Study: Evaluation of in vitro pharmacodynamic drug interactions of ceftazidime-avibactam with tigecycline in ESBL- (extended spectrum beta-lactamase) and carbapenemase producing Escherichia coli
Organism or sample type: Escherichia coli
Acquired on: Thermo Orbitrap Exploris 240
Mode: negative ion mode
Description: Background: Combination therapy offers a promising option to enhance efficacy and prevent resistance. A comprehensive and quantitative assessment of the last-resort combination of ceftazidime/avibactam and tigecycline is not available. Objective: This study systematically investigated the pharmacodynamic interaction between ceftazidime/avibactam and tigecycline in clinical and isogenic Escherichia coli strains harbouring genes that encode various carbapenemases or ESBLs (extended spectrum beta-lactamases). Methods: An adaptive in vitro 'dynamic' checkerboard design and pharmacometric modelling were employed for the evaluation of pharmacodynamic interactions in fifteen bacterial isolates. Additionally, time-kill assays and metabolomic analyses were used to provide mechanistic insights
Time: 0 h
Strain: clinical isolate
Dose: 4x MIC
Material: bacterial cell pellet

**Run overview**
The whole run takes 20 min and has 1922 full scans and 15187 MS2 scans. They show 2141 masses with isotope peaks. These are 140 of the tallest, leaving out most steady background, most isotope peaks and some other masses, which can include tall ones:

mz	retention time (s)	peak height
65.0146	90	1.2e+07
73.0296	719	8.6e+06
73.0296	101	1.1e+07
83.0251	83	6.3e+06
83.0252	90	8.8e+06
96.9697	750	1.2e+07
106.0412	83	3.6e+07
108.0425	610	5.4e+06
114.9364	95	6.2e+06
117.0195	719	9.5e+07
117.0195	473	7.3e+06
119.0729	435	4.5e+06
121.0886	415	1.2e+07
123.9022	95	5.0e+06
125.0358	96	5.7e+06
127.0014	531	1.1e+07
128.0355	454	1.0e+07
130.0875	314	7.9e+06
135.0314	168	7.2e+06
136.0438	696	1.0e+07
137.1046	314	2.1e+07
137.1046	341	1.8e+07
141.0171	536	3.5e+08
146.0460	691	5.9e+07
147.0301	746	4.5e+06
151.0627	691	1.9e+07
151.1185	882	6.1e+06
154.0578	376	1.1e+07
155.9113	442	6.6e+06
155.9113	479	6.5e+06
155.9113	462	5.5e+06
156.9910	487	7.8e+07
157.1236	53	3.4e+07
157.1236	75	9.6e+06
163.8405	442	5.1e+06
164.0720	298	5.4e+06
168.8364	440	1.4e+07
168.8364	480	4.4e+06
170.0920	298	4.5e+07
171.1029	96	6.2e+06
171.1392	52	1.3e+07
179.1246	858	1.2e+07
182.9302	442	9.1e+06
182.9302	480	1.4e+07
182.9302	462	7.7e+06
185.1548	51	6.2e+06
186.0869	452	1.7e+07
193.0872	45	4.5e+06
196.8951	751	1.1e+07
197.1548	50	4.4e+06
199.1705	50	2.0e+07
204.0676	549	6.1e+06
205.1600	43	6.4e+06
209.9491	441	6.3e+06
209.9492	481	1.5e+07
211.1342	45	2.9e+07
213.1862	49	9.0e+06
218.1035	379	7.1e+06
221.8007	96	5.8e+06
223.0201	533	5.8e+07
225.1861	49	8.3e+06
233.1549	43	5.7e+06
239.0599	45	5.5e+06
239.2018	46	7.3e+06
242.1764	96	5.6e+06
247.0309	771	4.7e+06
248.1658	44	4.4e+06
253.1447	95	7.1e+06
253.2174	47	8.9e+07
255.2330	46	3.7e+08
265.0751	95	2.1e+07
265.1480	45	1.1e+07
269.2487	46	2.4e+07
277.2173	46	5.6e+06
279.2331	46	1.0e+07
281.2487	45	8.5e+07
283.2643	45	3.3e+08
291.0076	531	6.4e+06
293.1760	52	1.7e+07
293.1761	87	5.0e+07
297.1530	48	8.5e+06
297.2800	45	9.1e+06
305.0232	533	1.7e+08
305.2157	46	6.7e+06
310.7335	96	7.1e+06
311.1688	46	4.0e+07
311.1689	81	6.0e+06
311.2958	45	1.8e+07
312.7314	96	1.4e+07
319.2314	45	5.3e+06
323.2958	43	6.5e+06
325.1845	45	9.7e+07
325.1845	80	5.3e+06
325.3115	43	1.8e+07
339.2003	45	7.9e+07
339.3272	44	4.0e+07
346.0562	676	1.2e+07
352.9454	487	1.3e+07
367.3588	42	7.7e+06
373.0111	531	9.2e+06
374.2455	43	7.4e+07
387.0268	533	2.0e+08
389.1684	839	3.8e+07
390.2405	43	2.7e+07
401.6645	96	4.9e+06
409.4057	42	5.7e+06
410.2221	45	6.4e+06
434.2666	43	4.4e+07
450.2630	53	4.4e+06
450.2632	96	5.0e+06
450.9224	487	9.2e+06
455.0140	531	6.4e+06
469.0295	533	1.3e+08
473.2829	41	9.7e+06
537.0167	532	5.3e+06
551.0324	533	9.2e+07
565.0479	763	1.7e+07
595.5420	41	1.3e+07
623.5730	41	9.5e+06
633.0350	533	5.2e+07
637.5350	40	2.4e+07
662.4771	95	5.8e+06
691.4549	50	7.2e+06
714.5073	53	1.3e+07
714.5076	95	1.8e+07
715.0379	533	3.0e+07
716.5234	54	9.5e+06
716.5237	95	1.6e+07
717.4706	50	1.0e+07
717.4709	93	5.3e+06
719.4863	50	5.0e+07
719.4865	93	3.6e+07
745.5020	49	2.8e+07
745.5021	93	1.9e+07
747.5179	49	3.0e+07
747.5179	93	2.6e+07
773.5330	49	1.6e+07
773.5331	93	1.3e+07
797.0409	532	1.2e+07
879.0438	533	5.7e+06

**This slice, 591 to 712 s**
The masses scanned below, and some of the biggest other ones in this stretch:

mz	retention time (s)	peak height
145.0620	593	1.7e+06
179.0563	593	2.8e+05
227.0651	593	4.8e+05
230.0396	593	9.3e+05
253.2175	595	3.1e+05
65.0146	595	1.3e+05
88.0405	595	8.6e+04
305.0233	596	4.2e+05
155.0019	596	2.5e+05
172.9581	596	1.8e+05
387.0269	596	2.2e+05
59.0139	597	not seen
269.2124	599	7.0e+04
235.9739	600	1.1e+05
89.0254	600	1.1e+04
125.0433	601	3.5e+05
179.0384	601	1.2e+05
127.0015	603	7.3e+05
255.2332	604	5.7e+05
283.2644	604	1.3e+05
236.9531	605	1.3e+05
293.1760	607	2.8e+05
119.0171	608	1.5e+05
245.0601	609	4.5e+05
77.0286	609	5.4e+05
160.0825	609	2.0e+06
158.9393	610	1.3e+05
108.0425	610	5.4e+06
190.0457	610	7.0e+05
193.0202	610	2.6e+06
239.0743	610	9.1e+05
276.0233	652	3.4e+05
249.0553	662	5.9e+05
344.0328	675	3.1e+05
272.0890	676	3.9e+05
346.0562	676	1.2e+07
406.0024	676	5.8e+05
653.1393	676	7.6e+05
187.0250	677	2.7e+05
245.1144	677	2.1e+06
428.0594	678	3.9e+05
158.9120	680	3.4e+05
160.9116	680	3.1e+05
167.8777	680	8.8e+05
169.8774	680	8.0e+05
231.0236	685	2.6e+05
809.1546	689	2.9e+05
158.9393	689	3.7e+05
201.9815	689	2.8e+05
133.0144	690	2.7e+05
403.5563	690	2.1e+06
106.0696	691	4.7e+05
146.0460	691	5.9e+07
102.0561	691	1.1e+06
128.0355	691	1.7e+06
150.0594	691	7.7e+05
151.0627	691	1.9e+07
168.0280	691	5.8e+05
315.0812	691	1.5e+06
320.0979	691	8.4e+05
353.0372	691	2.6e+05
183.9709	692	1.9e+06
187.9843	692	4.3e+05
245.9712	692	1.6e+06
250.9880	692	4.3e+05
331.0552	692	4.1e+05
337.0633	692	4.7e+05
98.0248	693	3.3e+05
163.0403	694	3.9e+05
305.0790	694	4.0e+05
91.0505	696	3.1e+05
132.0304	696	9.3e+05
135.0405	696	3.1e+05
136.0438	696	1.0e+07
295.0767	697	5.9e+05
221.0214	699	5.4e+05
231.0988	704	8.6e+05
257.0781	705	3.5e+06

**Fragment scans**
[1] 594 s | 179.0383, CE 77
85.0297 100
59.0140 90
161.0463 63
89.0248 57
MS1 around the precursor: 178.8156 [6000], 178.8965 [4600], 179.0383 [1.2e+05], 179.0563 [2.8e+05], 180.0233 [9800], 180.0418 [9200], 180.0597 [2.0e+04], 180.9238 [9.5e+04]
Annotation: C6H11O4S-; most likely C6H12O4S as [M-H]-. No structure assigned. A better scan would help confirm this. The spectrum may be mixed.
Chance of each structure for C6H12O4S [M-H]-: CC(O)(C=S)C(O)C(O)CO 0.12; 3,4,5,6-tetrahydroxyhexane-2-thione, CC(=S)C(O)C(O)C(O)CO 0.05; 5-(2-sulfanylethyl)oxolane-2,3,4-triol, OC1OC(CCS)C(O)C1O 0.03; not listed 0.80

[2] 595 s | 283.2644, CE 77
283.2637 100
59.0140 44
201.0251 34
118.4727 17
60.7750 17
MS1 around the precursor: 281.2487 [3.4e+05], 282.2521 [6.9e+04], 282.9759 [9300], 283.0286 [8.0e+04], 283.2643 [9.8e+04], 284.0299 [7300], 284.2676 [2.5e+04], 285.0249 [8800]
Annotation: C18H35O2-; most likely C18H36O2 as [M-H]-. No structure assigned.

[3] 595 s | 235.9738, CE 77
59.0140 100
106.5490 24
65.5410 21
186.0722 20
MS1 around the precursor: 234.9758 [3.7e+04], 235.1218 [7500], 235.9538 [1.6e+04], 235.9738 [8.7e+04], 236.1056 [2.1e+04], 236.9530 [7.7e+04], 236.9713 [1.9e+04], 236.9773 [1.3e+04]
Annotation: Likely inorganic or metal-containing ion. A better scan would help confirm this.

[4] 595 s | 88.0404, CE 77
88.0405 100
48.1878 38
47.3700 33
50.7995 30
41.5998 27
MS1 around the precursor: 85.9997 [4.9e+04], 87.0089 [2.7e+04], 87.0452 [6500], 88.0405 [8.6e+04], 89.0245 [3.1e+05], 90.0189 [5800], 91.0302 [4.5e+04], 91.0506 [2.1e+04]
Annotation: The ion is C3H6NO2-. A better scan would help confirm this. Much of the strong signal is not assigned to this ion.

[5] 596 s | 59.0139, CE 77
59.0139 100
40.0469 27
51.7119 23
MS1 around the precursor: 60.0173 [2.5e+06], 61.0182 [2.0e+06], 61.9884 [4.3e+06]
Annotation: The ion is C2H3O2-. A better scan would help confirm this.

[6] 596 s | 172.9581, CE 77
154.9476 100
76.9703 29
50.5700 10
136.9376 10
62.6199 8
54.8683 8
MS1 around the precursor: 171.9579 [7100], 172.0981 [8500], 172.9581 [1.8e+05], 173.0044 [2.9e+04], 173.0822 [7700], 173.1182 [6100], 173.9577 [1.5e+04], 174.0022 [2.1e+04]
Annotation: Precursor loses H2O to 154.9476. The ion is C2H5O5S2-. A better scan would help confirm this.

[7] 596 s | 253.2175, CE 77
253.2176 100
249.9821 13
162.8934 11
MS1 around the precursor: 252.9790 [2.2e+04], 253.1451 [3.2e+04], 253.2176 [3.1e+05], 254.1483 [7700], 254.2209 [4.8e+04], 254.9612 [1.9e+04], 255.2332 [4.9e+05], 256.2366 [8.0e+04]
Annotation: The ion is C16H29O2-. A better scan would help confirm this.

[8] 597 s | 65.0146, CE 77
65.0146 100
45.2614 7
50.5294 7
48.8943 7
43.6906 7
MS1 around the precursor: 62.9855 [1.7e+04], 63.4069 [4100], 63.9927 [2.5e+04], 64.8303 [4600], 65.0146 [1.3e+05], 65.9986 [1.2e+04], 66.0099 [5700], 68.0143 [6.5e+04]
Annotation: Best ion formula, uncertain: C3HN2-. A better scan would help confirm this.

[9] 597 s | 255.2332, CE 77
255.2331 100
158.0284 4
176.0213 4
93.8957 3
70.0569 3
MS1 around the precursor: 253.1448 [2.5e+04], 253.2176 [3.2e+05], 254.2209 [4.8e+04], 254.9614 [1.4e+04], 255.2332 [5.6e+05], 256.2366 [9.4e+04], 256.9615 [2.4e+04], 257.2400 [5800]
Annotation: Best ion formula, uncertain: C16H31O2-.

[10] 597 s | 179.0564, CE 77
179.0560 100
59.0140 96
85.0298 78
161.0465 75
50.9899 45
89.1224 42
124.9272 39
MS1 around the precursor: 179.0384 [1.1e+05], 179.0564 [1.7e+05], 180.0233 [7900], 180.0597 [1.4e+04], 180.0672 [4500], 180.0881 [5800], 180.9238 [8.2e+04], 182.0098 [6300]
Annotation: Precursor loses H2O to 161.0465. C6H11O6-; most likely C6H12O6 as [M-H]-. No structure assigned.
Chance of each structure for C6H12O6 [M-H]-: 2-deoxy-gluconic acid, O=C(O)CC(O)C(O)C(O)CO 0.06; 2-hydroperoxy-6-methyloxane-3,4,5-triol, CC1OC(OO)C(O)C(O)C1O 0.04; not listed 0.90

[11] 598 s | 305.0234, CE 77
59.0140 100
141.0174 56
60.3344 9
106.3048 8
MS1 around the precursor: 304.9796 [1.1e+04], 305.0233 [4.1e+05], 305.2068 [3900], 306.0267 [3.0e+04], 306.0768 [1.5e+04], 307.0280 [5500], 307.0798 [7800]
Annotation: Reads as salt cluster ion (C8H12O8Na3-).

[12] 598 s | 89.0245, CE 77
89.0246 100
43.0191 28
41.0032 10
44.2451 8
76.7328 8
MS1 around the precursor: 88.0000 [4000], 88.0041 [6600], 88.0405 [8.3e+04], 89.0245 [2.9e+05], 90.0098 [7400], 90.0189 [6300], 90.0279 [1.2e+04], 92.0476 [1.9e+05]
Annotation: Precursor loses CH2O2 to 43.0191. The ion is C3H5O3-.

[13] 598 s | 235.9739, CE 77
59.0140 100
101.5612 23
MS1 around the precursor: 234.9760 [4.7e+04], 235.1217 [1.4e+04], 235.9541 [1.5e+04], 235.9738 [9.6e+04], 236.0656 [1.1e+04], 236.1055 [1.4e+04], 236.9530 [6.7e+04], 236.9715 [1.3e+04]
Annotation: Likely inorganic or metal-containing ion. A better scan would help confirm this.

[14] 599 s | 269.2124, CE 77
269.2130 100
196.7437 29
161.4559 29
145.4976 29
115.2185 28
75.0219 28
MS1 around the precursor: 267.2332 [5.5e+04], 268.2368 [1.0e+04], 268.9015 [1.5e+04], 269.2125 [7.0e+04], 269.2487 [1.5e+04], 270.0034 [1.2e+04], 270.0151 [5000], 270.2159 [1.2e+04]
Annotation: The ion is C16H29O3-. May be an in-source fragment. Much of the strong signal is not assigned to this ion.

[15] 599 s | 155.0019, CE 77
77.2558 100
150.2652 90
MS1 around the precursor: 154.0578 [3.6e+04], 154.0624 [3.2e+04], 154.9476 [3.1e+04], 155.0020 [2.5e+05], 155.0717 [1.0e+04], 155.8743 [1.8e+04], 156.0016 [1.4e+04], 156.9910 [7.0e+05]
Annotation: Best ion formula, uncertain: C3H7O5S-. A better scan would help confirm this.

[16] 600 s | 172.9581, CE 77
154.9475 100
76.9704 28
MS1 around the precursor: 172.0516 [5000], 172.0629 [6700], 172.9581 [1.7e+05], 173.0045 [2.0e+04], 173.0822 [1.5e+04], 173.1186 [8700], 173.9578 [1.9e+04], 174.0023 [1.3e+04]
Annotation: Precursor loses H2O to 154.9475. The ion is C2H5O5S2-. A better scan would help confirm this.

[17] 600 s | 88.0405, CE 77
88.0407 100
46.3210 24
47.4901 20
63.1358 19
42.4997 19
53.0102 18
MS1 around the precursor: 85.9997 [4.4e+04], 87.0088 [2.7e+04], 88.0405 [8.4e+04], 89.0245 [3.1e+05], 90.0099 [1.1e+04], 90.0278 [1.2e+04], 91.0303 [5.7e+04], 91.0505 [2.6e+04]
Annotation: The ion is C3H6NO2-. A better scan would help confirm this.

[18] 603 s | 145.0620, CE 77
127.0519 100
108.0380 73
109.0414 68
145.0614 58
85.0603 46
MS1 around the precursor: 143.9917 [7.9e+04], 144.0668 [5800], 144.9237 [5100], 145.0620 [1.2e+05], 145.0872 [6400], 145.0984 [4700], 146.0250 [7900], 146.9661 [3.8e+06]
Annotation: Precursor loses H2O to 127.0519, 2 H2O to 109.0414. C5H9N2O3-; most likely C5H10N2O3 as [M-H]-. No structure assigned.
Chance of each structure for C5H10N2O3 [M-H]-: Glutamine, NC(=O)CCC(N)C(=O)O 0.41; Isoglutamine, NC(=O)C(N)CCC(=O)O 0.05; not listed 0.54

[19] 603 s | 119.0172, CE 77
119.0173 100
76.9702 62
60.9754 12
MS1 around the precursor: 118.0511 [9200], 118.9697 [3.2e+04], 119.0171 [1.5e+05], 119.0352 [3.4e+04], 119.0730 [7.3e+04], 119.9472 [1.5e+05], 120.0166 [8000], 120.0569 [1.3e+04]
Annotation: Precursor loses C3H6 to 76.9702. Best ion formula, uncertain: C4H7O2S-. Likely class: Sulfonyls. The spectrum may be mixed.

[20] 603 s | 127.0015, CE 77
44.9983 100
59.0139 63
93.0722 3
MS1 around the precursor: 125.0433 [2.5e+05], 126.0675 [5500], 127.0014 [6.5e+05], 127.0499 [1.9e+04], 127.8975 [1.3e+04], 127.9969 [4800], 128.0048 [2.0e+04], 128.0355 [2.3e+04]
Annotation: Reads as salt cluster ion (C3H4O4Na-). A better scan would help confirm this.

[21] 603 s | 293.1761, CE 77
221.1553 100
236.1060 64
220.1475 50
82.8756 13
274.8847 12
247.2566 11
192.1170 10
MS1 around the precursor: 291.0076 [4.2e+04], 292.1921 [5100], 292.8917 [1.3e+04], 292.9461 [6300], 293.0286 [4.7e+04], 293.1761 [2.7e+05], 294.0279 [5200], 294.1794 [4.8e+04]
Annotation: Tentative formulas, best first: C17H25O4-, score 0.86. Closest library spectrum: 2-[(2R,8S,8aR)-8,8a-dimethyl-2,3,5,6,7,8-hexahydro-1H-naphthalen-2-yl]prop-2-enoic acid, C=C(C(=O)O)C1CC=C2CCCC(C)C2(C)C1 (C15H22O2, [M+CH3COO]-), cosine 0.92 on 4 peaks; too weak to name it.

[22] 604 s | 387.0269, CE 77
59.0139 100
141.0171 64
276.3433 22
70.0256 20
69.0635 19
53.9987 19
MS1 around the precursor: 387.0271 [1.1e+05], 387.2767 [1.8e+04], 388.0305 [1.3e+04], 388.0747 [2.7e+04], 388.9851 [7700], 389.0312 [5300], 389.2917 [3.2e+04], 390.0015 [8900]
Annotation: Reads as salt cluster ion (C10H15O10Na4-).

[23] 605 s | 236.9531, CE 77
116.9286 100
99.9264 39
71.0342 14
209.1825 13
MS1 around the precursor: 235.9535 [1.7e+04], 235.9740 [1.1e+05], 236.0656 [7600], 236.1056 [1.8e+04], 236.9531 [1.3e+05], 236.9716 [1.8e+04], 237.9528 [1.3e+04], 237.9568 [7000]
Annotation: Likely inorganic or metal-containing ion. A better scan would help confirm this.

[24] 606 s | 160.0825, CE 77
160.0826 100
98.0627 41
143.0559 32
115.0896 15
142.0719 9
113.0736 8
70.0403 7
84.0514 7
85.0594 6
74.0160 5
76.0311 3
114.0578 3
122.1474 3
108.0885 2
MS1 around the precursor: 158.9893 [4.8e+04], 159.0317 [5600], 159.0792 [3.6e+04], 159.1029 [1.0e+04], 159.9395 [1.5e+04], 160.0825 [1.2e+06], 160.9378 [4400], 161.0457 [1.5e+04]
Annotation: Precursor loses NH3 to 143.0559, H2O to 142.0719. No confident formula. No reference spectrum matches.

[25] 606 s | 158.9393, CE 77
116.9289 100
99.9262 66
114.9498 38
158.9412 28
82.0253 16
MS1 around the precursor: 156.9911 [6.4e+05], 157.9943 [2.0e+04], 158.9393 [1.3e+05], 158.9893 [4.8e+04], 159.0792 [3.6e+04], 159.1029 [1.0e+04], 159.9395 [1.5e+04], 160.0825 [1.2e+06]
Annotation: Likely metal adduct ion.

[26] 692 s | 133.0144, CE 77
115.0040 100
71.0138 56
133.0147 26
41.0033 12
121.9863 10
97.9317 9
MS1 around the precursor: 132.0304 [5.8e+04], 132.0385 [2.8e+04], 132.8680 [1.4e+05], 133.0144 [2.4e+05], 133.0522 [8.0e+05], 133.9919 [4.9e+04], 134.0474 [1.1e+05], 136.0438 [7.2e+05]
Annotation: The ion is C4H5O5-.

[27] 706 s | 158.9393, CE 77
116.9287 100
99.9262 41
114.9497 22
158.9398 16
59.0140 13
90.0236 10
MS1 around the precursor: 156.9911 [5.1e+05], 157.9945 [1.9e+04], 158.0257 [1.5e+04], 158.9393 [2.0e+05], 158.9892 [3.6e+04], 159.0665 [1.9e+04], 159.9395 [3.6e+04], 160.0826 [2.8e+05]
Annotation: Likely inorganic or metal-containing ion.

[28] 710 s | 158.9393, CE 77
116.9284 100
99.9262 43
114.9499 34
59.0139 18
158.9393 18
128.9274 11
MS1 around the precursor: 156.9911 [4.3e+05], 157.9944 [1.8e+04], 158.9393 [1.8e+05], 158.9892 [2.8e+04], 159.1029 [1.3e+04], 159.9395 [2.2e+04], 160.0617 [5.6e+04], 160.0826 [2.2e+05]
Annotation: Likely inorganic or metal-containing ion.

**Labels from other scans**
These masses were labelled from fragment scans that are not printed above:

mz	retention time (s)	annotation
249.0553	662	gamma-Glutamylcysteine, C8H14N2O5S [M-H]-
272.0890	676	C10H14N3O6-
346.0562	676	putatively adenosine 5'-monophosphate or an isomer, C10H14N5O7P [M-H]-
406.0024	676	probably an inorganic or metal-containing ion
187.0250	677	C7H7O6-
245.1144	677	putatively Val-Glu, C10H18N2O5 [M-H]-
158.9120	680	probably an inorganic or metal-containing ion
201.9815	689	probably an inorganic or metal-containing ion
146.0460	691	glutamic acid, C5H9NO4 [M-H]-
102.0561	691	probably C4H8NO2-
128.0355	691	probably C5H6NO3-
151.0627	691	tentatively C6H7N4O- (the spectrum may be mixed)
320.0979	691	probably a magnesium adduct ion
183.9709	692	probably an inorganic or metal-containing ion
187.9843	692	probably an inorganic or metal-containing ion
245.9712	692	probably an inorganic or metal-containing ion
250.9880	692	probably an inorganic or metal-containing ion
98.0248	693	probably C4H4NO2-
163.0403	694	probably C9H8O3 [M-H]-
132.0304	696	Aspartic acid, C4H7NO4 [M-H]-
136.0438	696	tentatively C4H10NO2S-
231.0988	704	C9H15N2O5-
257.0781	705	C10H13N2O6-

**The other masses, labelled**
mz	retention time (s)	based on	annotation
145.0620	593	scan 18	probably C5H10N2O3 [M-H]-
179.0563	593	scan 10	probably C6H12O6 [M-H]-
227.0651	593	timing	probably [M-H+CH3COONa]- of the molecule that gives 145.0620 (C5H10N2O3)
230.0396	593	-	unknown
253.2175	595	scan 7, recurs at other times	probably C16H29O2- (perhaps background, or a peak's tail)
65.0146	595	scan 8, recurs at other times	tentatively C3HN2- (perhaps background, or a peak's tail)
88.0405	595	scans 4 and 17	probably C3H6NO2- (the spectrum may be mixed)
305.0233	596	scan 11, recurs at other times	probably a salt cluster ion (perhaps background, or a peak's tail)
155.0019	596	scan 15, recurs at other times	tentatively C3H7O5S- (perhaps background, or a peak's tail)
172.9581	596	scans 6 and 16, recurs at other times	probably C2H5O5S2- (perhaps background, or a peak's tail)
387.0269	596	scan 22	probably a salt cluster ion
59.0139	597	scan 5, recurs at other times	probably C2H3O2- (not in the survey scan, so doubtful) (perhaps background, or a peak's tail)
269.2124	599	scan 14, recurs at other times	probably C16H29O3- (the spectrum may be mixed) (perhaps background, or a peak's tail)
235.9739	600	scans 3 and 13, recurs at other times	probably an inorganic or metal-containing ion (perhaps background, or a peak's tail)
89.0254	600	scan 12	C3H5O3-
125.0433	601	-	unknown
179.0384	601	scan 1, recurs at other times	probably C6H12O4S [M-H]- (the spectrum may be mixed) (perhaps background, or a peak's tail)
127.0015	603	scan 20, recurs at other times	probably a salt cluster ion (perhaps background, or a peak's tail)
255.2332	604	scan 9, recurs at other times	tentatively C16H31O2- (perhaps background, or a peak's tail)
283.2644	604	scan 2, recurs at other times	probably C18H36O2 [M-H]- (perhaps background, or a peak's tail)
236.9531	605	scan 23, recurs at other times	probably an inorganic or metal-containing ion (perhaps background, or a peak's tail)
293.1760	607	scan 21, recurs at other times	unknown (perhaps background, or a peak's tail)
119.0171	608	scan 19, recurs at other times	tentatively C4H7O2S- (the spectrum may be mixed) (perhaps background, or a peak's tail)
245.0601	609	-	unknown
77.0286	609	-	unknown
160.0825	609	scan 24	unknown
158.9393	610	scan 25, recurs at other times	probably a metal adduct ion (perhaps background, or a peak's tail)
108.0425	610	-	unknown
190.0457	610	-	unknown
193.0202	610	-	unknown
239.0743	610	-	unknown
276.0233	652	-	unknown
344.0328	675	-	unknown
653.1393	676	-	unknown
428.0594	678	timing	probably [M-H+CH3COONa]- of the molecule that gives 346.0562 (putatively adenosine 5'-monophosphate or an isomer)
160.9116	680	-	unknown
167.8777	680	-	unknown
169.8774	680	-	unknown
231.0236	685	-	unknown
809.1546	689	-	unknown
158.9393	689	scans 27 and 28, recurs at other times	probably an inorganic or metal-containing ion (perhaps background, or a peak's tail)
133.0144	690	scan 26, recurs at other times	C4H5O5- (perhaps background, or a peak's tail)
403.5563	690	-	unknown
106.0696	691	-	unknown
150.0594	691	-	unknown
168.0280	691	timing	probably [M+Na-2H]- of the molecule that gives 146.0460 (glutamic acid)
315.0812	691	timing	probably [2M+Na-2H]- of the molecule that gives 146.0460 (glutamic acid)
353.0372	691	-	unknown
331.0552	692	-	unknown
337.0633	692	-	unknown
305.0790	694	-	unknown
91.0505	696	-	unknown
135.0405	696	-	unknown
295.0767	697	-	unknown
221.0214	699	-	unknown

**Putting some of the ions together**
- At 593 s, 2 masses probably come from one molecule, C5H10N2O3: 145.0620 [M-H]- and 227.0651 [M-H+CH3COONa]-.
- At 676 s, 2 masses probably come from one molecule, putatively adenosine 5'-monophosphate or an isomer (C10H14N5O7P): 346.0562 [M-H]- and 428.0594 [M-H+CH3COONa]-.
- At 691 s, 3 masses probably come from one molecule, glutamic acid (C5H9NO4): 146.0460 [M-H]-, 168.0280 [M+Na-2H]- and 315.0812 [2M+Na-2H]-.